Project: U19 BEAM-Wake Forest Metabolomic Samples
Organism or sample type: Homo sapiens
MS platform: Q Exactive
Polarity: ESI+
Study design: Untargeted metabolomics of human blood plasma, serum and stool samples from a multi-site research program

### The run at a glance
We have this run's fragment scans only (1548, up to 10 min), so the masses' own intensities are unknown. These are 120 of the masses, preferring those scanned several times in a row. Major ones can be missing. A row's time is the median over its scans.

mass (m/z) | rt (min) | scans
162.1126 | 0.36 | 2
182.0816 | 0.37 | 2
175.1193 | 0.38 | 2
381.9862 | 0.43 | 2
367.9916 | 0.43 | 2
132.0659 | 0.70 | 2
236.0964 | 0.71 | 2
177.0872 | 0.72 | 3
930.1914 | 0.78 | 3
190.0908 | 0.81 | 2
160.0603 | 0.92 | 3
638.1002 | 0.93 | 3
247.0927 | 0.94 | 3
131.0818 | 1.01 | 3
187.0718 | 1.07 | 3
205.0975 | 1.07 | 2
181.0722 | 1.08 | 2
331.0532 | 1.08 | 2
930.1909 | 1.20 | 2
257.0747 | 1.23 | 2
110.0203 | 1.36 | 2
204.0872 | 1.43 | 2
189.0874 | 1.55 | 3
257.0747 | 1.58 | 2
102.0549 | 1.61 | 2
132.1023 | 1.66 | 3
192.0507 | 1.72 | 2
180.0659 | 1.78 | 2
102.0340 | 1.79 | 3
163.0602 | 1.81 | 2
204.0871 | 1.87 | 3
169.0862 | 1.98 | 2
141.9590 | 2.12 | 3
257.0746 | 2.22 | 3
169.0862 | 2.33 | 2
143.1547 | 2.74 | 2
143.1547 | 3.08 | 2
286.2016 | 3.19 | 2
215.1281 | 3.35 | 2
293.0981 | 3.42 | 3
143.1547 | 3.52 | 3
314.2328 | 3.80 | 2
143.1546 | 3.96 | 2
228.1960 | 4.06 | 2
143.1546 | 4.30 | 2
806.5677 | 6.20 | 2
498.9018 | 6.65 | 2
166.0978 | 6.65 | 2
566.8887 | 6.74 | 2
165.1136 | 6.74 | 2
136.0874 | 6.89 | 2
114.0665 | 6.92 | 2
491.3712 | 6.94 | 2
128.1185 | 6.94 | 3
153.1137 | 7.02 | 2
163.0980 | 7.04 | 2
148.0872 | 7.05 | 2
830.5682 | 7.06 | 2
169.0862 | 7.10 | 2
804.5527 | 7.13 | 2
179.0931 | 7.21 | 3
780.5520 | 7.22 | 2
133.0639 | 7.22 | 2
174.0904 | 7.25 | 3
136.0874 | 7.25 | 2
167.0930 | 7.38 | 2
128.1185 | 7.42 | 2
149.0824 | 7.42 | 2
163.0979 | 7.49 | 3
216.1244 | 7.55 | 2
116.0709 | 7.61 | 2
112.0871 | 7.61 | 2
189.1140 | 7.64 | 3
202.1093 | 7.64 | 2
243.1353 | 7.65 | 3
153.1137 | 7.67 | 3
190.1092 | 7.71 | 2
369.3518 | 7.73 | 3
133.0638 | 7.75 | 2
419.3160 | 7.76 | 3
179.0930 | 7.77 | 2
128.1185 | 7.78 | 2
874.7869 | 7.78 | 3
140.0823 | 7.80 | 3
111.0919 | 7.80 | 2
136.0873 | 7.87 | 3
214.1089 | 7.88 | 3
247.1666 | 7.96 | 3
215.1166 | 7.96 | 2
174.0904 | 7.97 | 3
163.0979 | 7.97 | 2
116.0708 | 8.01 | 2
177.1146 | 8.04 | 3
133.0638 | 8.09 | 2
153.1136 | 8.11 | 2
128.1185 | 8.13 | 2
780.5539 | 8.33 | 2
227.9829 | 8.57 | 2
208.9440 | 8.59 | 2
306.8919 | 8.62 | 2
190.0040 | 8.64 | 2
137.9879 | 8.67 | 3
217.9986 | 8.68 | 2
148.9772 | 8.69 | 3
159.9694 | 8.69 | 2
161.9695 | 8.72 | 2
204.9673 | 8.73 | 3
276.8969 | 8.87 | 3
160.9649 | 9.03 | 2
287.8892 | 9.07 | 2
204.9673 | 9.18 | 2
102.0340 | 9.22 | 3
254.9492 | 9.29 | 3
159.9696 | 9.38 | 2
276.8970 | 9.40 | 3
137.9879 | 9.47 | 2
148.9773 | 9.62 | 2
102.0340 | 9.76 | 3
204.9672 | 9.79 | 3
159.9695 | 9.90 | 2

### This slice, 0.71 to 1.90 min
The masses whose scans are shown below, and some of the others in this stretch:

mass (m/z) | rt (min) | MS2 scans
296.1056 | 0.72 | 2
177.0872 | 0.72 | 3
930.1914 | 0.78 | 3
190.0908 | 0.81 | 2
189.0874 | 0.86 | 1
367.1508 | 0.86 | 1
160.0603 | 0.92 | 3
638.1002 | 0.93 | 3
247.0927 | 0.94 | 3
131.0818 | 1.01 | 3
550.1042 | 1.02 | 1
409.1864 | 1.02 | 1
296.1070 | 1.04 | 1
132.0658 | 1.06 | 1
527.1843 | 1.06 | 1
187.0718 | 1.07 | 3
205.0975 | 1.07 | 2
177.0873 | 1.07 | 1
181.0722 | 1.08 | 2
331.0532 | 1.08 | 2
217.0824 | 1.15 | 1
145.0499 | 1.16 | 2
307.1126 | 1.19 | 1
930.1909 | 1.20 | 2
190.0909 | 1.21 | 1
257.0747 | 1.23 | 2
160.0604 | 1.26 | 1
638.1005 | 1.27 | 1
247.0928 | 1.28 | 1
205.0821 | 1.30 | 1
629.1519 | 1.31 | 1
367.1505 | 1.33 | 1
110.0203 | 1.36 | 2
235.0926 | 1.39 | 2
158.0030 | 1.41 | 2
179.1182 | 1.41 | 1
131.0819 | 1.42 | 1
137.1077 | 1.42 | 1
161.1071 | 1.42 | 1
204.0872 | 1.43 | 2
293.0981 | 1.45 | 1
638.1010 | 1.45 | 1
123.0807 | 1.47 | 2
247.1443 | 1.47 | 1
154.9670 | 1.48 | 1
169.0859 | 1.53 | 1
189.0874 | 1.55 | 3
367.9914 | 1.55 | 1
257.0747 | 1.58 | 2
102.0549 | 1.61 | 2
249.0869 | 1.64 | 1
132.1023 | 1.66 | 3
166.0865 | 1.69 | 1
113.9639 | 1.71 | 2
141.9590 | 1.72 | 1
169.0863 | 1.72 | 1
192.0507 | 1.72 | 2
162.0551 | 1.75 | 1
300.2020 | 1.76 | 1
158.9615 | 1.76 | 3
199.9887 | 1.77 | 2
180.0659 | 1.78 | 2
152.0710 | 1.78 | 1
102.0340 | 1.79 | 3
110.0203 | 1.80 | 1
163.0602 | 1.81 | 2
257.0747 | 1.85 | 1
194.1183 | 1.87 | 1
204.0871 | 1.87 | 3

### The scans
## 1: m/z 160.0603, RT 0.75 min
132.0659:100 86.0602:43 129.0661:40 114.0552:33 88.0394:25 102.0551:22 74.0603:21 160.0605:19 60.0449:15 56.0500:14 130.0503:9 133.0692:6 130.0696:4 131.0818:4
Ion formula C6H10NO4+; adduct and structure open. Possibly formed in the source. (p = 0.98).
Peak assignments:
56.0500: C3H6N+
60.0449: C2H6NO+
74.0603: C3H8NO+ (loss of C3H2O3)
86.0602: C4H8NO+ (loss of C2H2O3)
88.0394: C3H6NO2+ (loss of C3H4O2)
102.0551: C4H8NO2+ (loss of C2H2O2)
114.0552: C5H8NO2+ (loss of CH2O2)
130.0503: C5H8NO3+ (loss of CH2O)
132.0659: C5H10NO3+ (loss of CO)
160.0605: C6H10NO4+ (precursor)

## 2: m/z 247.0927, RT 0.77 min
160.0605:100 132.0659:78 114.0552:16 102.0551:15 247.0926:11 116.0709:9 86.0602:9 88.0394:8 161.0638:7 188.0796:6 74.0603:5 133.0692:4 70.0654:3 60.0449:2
Ion formula C9H15N2O6+; adduct and structure open. (p = 1.00). Likely class: Carboxylic acids and derivatives.
Possible structures (probability):
O=C(O)CN(CO)CCN(CC(=O)O)CC(=O)O as [M+H-H2O]+ (17%)
C=[N+](CCN(CC(=O)O)CC(=O)O)CC(=O)O as [M]+ (6%)
not listed (77%)
Peak assignments:
74.0603: C3H8NO+
86.0602: C4H8NO+
88.0394: C3H6NO2+
102.0551: C4H8NO2+
114.0552: C5H8NO2+
116.0709: C5H10NO2+
132.0659: C5H10NO3+
160.0605: C6H10NO4+ (loss of C3H5NO2)
247.0926: C9H15N2O6+ (precursor)

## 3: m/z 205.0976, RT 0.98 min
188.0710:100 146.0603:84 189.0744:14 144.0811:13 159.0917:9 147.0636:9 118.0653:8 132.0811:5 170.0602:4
Putatively Tryptophan (C11H12N2O2, [M+H]+): c12ccccc1[nH]cc2CC(N)C(=O)O Alternative with the same formula: O=C(O)CNCc1c[nH]c2ccccc12. Belongs to Organoheterocyclic compounds / Indoles and derivatives.
Peak assignments:
118.0653: C8H8N+ (loss of C3H5NO2)
132.0811: C9H10N+ (loss of C2H3NO2)
144.0811: C10H10N+ (loss of CH3NO2)
146.0603: C9H8NO+ (loss of C2H5NO)
159.0917: C10H11N2+ (loss of CH2O2)
170.0602: C11H8NO+ (loss of H2O + NH3)
188.0710: C11H10NO2+ (loss of NH3)

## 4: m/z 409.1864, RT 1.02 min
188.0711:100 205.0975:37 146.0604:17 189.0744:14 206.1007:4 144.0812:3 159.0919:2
Comes out with scan 3, and the two masses fit one molecule, C11H12N2O2, as [M+H]+ there and [2M+H]+ here. The ion is then C22H25N4O4+.
Peak assignments:
146.0604: C9H8NO+
188.0711: C11H10NO2+
205.0975: C11H13N2O2+

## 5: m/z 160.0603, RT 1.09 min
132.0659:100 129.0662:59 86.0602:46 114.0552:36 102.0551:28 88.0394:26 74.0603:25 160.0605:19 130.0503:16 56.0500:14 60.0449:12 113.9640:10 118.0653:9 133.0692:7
Ion formula C6H10NO4+; adduct and structure open. Possibly formed in the source. (p = 0.98).
Peak assignments:
56.0500: C3H6N+
60.0449: C2H6NO+
74.0603: C3H8NO+ (loss of C3H2O3)
86.0602: C4H8NO+ (loss of C2H2O3)
88.0394: C3H6NO2+ (loss of C3H4O2)
102.0551: C4H8NO2+ (loss of C2H2O2)
114.0552: C5H8NO2+ (loss of CH2O2)
130.0503: C5H8NO3+ (loss of CH2O)
132.0659: C5H10NO3+ (loss of CO)
160.0605: C6H10NO4+ (precursor)

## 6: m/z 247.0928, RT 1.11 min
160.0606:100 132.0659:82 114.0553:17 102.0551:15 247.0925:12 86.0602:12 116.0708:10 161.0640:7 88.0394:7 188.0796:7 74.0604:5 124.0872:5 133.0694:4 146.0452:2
Ion formula C9H15N2O6+; adduct and structure open. (p = 1.00). Likely class: Carboxylic acids and derivatives.
Possible structures (probability):
O=C(O)CN(CO)CCN(CC(=O)O)CC(=O)O as [M+H-H2O]+ (17%)
C=[N+](CCN(CC(=O)O)CC(=O)O)CC(=O)O as [M]+ (6%)
not listed (77%)
Peak assignments:
74.0604: C3H8NO+
86.0602: C4H8NO+
88.0394: C3H6NO2+
102.0551: C4H8NO2+
114.0553: C5H8NO2+
116.0708: C5H10NO2+
132.0659: C5H10NO3+
160.0606: C6H10NO4+ (loss of C3H5NO2)
247.0925: C9H15N2O6+ (precursor)

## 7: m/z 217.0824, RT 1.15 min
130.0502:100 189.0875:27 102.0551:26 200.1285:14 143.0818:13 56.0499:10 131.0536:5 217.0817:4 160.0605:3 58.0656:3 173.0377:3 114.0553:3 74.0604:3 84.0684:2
Ion formula C8H13N2O5+; adduct and structure open. (p = 0.98). Likely class: Carboxylic acids and derivatives.
Peak assignments:
56.0499: C3H6N+
102.0551: C4H8NO2+
130.0502: C5H8NO3+ (loss of C3H5NO2)
143.0818: C6H11N2O2+ (loss of C2H2O3)
189.0875: C7H13N2O4+ (loss of CO)
217.0817: C8H13N2O5+ (precursor)

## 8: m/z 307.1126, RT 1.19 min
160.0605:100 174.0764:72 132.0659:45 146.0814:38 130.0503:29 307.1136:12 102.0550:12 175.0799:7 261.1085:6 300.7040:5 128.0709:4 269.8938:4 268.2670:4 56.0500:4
Likely formula C11H18N2O8 ([M+H]+, ion C11H19N2O8+). (p = 0.96). Likely class: Carboxylic acids and derivatives.
Possible structures for C11H18N2O8 [M+H]+ (probability):
CC(C(=O)O)N(CCN(CC(=O)O)CC(=O)O)CC(=O)O (14%)
COC(=O)CN(CCN(CC(=O)O)CC(=O)O)CC(=O)O (in silico) (4%)
CC(CN(CC(=O)O)CC(=O)O)N(CC(=O)O)CC(=O)O (3%)
not listed (79%)
Peak assignments:
102.0550: C4H8NO2+
128.0709: C6H10NO2+
130.0503: C5H8NO3+
132.0659: C5H10NO3+
146.0814: C6H12NO3+
160.0605: C6H10NO4+
174.0764: C7H12NO4+
261.1085: C10H17N2O6+ (loss of CH2O2)
307.1136: C11H19N2O8+ (precursor)

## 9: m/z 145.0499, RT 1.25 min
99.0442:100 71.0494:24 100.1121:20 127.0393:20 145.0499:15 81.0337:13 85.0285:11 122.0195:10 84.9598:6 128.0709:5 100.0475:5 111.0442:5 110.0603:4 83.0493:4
Ion formula C6H9O4+; adduct and structure open. (p = 1.00).
Peak assignments:
71.0494: C4H7O+ (loss of C2H2O3)
81.0337: C5H5O+ (loss of CH2O2 + H2O)
83.0493: C5H7O+ (loss of CH2O3)
85.0285: C4H5O2+ (loss of C2H4O2)
99.0442: C5H7O2+ (loss of CH2O2)
127.0393: C6H7O3+ (loss of H2O)
145.0499: C6H9O4+ (precursor)

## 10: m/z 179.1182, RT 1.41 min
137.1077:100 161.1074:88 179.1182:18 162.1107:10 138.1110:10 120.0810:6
Ion formula C10H15N2O+; adduct and structure open. (p = 1.00). Likely class: Benzene and substituted derivatives.
Peak assignments:
120.0810: C8H10N+ (loss of C2H5NO)
137.1077: C8H13N2+ (loss of C2H2O)
161.1074: C10H13N2+ (loss of H2O)
179.1182: C10H15N2O+ (precursor)

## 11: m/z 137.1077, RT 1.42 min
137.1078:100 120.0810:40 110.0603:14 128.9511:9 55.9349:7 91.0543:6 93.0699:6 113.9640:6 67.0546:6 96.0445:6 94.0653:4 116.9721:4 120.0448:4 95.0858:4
Ion formula C8H13N2+; adduct and structure open. Possibly formed in the source. (p = 0.99).
Peak assignments:
67.0546: C5H7+ (loss of C3H6N2)
91.0543: C7H7+ (loss of CH6N2)
93.0699: C7H9+ (loss of CH4N2)
94.0653: C6H8N+ (loss of C2H5N)
95.0858: C7H11+ (loss of CH2N2)
120.0810: C8H10N+ (loss of NH3)
137.1078: C8H13N2+ (precursor)

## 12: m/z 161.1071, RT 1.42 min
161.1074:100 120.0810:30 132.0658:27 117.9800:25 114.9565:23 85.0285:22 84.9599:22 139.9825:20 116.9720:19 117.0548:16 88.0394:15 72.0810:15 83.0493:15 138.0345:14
Small ions: 120.0810 C8H10N+, 72.0810 C4H10N+. No confident formula. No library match.

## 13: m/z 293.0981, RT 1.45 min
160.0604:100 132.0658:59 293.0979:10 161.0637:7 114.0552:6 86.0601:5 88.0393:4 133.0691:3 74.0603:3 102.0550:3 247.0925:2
[M+H]+ of EDTA (C10H16N2O8); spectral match. O=C(O)CN(CCN(CC(=O)O)CC(=O)O)CC(=O)O. (Organic acids and derivatives / Carboxylic acids and derivatives).
Peak assignments:
74.0603: C3H8NO+
86.0601: C4H8NO+
88.0393: C3H6NO2+
102.0550: C4H8NO2+
114.0552: C5H8NO2+
132.0658: C5H10NO3+
160.0604: C6H10NO4+ (piece *CCN(CC(=O)O)CC(=O)O)
247.0925: C9H15N2O6+ (loss of CH2O2)
293.0979: C10H17N2O8+ (precursor)

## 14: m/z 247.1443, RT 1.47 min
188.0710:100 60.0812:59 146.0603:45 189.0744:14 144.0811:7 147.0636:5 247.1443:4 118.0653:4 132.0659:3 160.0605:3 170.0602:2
Neutral formula C14H18N2O2 ([M+H]+); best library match Hypaphorine, SMILES C[N+](C)(C)C(Cc1c[nH]c2ccccc12)C(=O)[O-]. Compound class: Carboxylic acids and derivatives.
Peak assignments:
60.0812: C3H10N+ protonated trimethylamine
118.0653: C8H8N+ (piece *c1c[nH]c2ccccc12)
144.0811: C10H10N+
146.0603: C9H8NO+
170.0602: C11H8NO+
188.0710: C11H10NO2+ (loss of C3H9N)
247.1443: C14H19N2O2+ (precursor)

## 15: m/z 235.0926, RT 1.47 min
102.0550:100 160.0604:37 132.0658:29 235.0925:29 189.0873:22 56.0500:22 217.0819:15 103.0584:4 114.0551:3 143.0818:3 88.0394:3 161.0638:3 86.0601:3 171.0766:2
[M+H]+ of C8H14N2O6, probably Ethylenediaminetriacetic acid, O=C(O)CNCCN(CC(=O)O)CC(=O)O. (p = 0.71). Likely class: Carboxylic acids and derivatives.
Possible structures for C8H14N2O6 [M+H]+ (probability):
Ethylenediaminetriacetic acid, O=C(O)CNCCN(CC(=O)O)CC(=O)O (71%)
not listed (29%)
Peak assignments:
56.0500: C3H6N+
102.0550: C4H8NO2+ (piece *CCNCC(=O)O)
132.0658: C5H10NO3+
160.0604: C6H10NO4+ (piece *CCN(CC(=O)O)CC(=O)O)
189.0873: C7H13N2O4+ (loss of CH2O2)
217.0819: C8H13N2O5+ (loss of H2O)
235.0925: C8H15N2O6+ (precursor)

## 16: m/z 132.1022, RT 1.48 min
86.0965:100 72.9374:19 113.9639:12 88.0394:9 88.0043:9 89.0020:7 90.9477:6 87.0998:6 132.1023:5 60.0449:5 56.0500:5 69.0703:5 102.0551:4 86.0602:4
Likely formula C6H13NO2 ([M+H]+, ion C6H14NO2+). (p = 0.96). Likely class: Carboxylic acids and derivatives.
Possible structures for C6H13NO2 [M+H]+ (probability):
Leucine, CC(C)CC(N)C(=O)O (22%)
Isoleucine, CCC(C)C(N)C(=O)O (12%)
Norleucine, CCCCC(N)C(=O)O (5%)
not listed (61%)
Peak assignments:
56.0500: C3H6N+ (loss of C3H8O2)
60.0449: C2H6NO+ (loss of C4H8O)
69.0703: C5H9+ (loss of CH5NO2)
86.0965: C5H12N+ (loss of CH2O2)
88.0394: C3H6NO2+ (loss of C3H8)
102.0551: C4H8NO2+ (loss of C2H6)
132.1023: C6H14NO2+ (precursor)

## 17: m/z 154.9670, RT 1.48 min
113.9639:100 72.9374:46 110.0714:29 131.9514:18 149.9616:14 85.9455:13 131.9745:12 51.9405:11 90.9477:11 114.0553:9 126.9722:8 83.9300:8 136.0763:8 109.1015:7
Likely inorganic or metal-containing ion. (p = 0.80)

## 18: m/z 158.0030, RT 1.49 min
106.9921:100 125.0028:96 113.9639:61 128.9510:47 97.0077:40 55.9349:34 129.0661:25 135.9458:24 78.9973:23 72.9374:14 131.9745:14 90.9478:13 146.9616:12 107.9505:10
Reads as iron adduct ion (FeC5H10O2+). A better scan would help confirm this. (p = 0.95)

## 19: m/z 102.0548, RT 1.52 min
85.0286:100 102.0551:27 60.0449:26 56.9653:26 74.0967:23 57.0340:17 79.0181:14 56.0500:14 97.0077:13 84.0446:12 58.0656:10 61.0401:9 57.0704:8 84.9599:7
Ion formula C4H8NO2+; adduct and structure open. Possibly formed in the source. (p = 0.99).
Peak assignments:
56.0500: C3H6N+ (loss of CH2O2)
57.0340: C3H5O+ (loss of CH3NO)
58.0656: C3H8N+ (loss of CO2)
60.0449: C2H6NO+ (loss of C2H2O)
84.0446: C4H6NO+ (loss of H2O)
85.0286: C4H5O2+ (loss of NH3)
102.0551: C4H8NO2+ (precursor)

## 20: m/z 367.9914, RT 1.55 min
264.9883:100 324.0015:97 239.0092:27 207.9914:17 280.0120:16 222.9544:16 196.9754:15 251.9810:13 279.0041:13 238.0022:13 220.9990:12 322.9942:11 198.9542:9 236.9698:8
Likely metal adduct ion. (p = 0.78)

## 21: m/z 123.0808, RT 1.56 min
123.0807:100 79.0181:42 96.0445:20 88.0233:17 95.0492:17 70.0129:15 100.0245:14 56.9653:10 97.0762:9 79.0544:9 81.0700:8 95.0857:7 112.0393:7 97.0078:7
Likely formula C8H10O ([M+H]+, ion C8H11O+).

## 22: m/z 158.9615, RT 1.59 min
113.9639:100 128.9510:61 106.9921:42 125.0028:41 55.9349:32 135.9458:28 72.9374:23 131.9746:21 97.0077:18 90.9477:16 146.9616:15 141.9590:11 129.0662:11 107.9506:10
Likely salt cluster ion. (p = 0.80)

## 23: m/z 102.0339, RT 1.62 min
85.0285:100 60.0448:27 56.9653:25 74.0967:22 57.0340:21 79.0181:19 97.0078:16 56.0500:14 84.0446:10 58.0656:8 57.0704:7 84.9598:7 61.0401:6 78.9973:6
No confident formula. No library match.

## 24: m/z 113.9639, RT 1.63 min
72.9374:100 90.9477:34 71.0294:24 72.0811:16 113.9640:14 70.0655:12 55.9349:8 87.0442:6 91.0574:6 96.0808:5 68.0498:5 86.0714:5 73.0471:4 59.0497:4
Reads as iron adduct ion (FeC2H4NO+). (p = 0.97)

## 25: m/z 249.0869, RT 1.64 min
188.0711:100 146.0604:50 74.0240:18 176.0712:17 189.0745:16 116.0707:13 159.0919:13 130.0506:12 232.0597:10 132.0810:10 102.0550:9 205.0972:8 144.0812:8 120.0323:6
Likely formula C12H12N2O4 ([M+H]+, ion C12H13N2O4+). (p = 0.95).
Possible structures for C12H12N2O4 [M+H]+ (probability):
3-(2-amino-2-carboxyethyl)indole-1-carboxylic acid, NC(Cc1cn(C(=O)O)c2ccccc12)C(=O)O (35%)
2-(carboxyamino)-3-(1H-indol-3-yl)propanoic acid, O=C(O)NC(Cc1c[nH]c2ccccc12)C(=O)O (14%)
not listed (51%)
Peak assignments:
74.0240: C2H4NO2+
102.0550: C4H8NO2+
130.0506: C5H8NO3+
132.0810: C9H10N+
144.0812: C10H10N+
146.0604: C9H8NO+
159.0919: C10H11N2+ (loss of C2H2O4)
176.0712: C10H10NO2+ (loss of C2H3NO2)
188.0711: C11H10NO2+ (loss of CH3NO2)
205.0972: C11H13N2O2+ (loss of CO2)

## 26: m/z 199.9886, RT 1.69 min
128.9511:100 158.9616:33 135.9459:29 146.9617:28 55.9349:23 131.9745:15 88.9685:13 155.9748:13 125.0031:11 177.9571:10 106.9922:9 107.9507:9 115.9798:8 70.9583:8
Likely inorganic or metal-containing ion. (p = 0.80)

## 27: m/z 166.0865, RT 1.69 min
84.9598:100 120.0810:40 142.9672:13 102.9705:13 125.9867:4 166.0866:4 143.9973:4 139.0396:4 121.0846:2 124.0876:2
Ion formula C9H12NO2+; adduct and structure open. Much of the strong signal is not assigned to this ion.

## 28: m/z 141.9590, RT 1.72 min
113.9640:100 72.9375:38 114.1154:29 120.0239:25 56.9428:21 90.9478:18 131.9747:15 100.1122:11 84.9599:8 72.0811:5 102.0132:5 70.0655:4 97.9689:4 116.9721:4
Likely inorganic or metal-containing ion. (p = 0.80)

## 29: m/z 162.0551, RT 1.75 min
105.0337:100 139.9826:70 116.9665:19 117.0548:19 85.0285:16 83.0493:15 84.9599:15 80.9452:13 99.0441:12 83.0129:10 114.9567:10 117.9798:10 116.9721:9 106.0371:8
Ion formula C9H8NO2+; adduct and structure open.

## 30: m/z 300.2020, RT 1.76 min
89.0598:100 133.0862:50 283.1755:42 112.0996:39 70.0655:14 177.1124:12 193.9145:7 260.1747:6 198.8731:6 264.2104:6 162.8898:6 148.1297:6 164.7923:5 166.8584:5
Tentatively Hexaethylene glycol, OCCOCCOCCOCCOCCOCCO (C12H26O7, [M+NH4]+). (p = 0.64). Likely class: Organooxygen compounds.
Possible structures for C12H26O7 [M+NH4]+ (probability):
Hexaethylene glycol, OCCOCCOCCOCCOCCOCCO (64%)
not listed (36%)
Peak assignments:
89.0598: C4H9O2+
133.0862: C6H13O3+
283.1755: C12H27O7+ (loss of NH3)

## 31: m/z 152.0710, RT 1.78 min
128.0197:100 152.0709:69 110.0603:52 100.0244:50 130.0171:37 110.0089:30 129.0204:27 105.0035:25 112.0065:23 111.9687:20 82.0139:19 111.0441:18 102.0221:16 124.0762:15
Tentative composition C8H10NO2+. Much of the strong signal is not assigned to this ion.

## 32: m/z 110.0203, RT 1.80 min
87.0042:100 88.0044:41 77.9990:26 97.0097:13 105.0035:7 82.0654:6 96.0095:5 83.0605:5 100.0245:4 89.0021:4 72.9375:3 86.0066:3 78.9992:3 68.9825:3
Likely inorganic or metal-containing ion. (p = 0.91)

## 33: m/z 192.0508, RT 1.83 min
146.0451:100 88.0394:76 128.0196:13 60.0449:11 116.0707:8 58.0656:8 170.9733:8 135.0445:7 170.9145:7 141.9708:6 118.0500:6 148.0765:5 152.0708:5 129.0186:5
[M+H]+ of C6H9NO6, probably Nitrilotriacetic acid, O=C(O)CN(CC(=O)O)CC(=O)O. (p = 0.84). Likely class: Carboxylic acids and derivatives.
Possible structures for C6H9NO6 [M+H]+ (probability):
Nitrilotriacetic acid, O=C(O)CN(CC(=O)O)CC(=O)O (84%)
not listed (16%)
Peak assignments:
58.0656: C3H8N+
60.0449: C2H6NO+
88.0394: C3H6NO2+
118.0500: C4H8NO3+ (loss of C2H2O3)
128.0196: CH6NO6+ (loss of C5H4)
129.0186: C5H5O4+ (loss of CH5NO2)
146.0451: C5H8NO4+ (loss of CH2O2)

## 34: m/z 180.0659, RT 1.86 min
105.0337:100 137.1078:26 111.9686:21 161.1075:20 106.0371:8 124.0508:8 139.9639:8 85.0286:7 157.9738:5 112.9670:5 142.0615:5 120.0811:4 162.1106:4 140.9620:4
Ion formula C9H10NO3+; adduct and structure open. (p = 1.00). Likely class: Benzene and substituted derivatives.
Peak assignments:
85.0286: C4H5O2+ (loss of C5H5NO)
105.0337: C7H5O+ (loss of C2H5NO2)

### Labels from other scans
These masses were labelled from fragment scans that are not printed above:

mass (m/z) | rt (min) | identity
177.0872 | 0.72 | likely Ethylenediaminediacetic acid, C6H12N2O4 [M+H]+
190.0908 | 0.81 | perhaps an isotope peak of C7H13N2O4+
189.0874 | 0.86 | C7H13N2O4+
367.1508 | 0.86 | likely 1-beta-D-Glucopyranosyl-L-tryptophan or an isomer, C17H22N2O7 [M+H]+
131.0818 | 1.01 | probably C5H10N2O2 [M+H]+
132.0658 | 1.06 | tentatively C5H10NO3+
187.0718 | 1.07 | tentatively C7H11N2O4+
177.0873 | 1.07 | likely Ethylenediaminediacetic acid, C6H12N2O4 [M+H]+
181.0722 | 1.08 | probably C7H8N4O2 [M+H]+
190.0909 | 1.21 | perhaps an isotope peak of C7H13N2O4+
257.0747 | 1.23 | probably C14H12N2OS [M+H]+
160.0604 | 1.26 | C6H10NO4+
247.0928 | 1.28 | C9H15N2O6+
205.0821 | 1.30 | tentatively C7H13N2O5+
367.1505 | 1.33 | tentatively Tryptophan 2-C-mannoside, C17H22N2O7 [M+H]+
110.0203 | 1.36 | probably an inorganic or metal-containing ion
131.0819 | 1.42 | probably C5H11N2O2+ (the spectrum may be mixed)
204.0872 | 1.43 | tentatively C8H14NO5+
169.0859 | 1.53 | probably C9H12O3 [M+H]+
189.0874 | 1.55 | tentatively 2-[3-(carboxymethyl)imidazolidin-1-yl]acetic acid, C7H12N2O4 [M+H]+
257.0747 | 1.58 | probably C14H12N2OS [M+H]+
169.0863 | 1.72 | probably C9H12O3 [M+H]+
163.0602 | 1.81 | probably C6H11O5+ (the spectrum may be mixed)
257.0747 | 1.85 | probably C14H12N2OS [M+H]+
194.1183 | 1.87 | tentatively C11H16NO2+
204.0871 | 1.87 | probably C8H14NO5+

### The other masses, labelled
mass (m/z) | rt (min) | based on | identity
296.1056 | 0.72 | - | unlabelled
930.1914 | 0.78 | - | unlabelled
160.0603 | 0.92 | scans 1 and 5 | C6H10NO4+
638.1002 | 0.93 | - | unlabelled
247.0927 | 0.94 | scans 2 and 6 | C9H15N2O6+
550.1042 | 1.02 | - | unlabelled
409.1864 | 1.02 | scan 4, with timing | probably [2M+H]+ of the molecule that gives 205.0975 (putatively Tryptophan or an isomer)
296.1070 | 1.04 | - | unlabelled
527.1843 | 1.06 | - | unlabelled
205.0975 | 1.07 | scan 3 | putatively Tryptophan or an isomer, C11H12N2O2 [M+H]+
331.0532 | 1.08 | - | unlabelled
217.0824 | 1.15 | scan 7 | C8H13N2O5+
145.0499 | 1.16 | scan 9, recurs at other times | C6H9O4+ (perhaps background, or a peak's tail)
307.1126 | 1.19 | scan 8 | probably C11H18N2O8 [M+H]+
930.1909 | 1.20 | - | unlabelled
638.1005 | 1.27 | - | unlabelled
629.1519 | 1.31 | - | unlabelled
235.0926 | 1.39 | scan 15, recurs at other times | likely Ethylenediaminetriacetic acid, C8H14N2O6 [M+H]+ (perhaps background, or a peak's tail)
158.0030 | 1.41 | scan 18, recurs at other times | probably an iron adduct ion (perhaps background, or a peak's tail)
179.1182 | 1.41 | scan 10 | C10H15N2O+
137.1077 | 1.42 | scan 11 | C8H13N2+
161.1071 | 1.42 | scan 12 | unlabelled
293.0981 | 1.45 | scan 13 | putatively EDTA, C10H16N2O8 [M+H]+, usually a lab contaminant
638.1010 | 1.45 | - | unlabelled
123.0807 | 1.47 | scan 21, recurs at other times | probably C8H10O [M+H]+ (perhaps background, or a peak's tail)
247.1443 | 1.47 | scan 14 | putatively Hypaphorine, C14H18N2O2 [M+H]+
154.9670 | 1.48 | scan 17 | probably an inorganic or metal-containing ion
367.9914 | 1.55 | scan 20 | probably a metal adduct ion
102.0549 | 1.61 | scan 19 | C4H8NO2+
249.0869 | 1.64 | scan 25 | probably C12H12N2O4 [M+H]+
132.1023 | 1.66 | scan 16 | probably C6H13NO2 [M+H]+
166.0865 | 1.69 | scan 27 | probably C9H12NO2+ (the spectrum may be mixed)
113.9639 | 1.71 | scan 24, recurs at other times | probably an iron adduct ion (perhaps background, or a peak's tail)
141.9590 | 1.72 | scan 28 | probably an inorganic or metal-containing ion
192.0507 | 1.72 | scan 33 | likely Nitrilotriacetic acid, C6H9NO6 [M+H]+, usually a lab contaminant
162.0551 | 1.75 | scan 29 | probably C9H8NO2+
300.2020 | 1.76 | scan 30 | tentatively Hexaethylene glycol, C12H26O7 [M+NH4]+, usually a lab contaminant
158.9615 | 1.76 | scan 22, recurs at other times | probably a salt cluster ion (perhaps background, or a peak's tail)
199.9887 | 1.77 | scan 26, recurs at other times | probably an inorganic or metal-containing ion (perhaps background, or a peak's tail)
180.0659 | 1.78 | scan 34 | C9H10NO3+
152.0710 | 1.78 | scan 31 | tentatively C8H10NO2+ (the spectrum may be mixed)
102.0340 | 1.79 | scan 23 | unlabelled
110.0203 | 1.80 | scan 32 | probably an inorganic or metal-containing ion

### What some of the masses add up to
- At 1.07 min, 2 masses probably come from one molecule, putatively Tryptophan or an isomer (C11H12N2O2): 205.0975 [M+H]+ and 409.1864 [2M+H]+.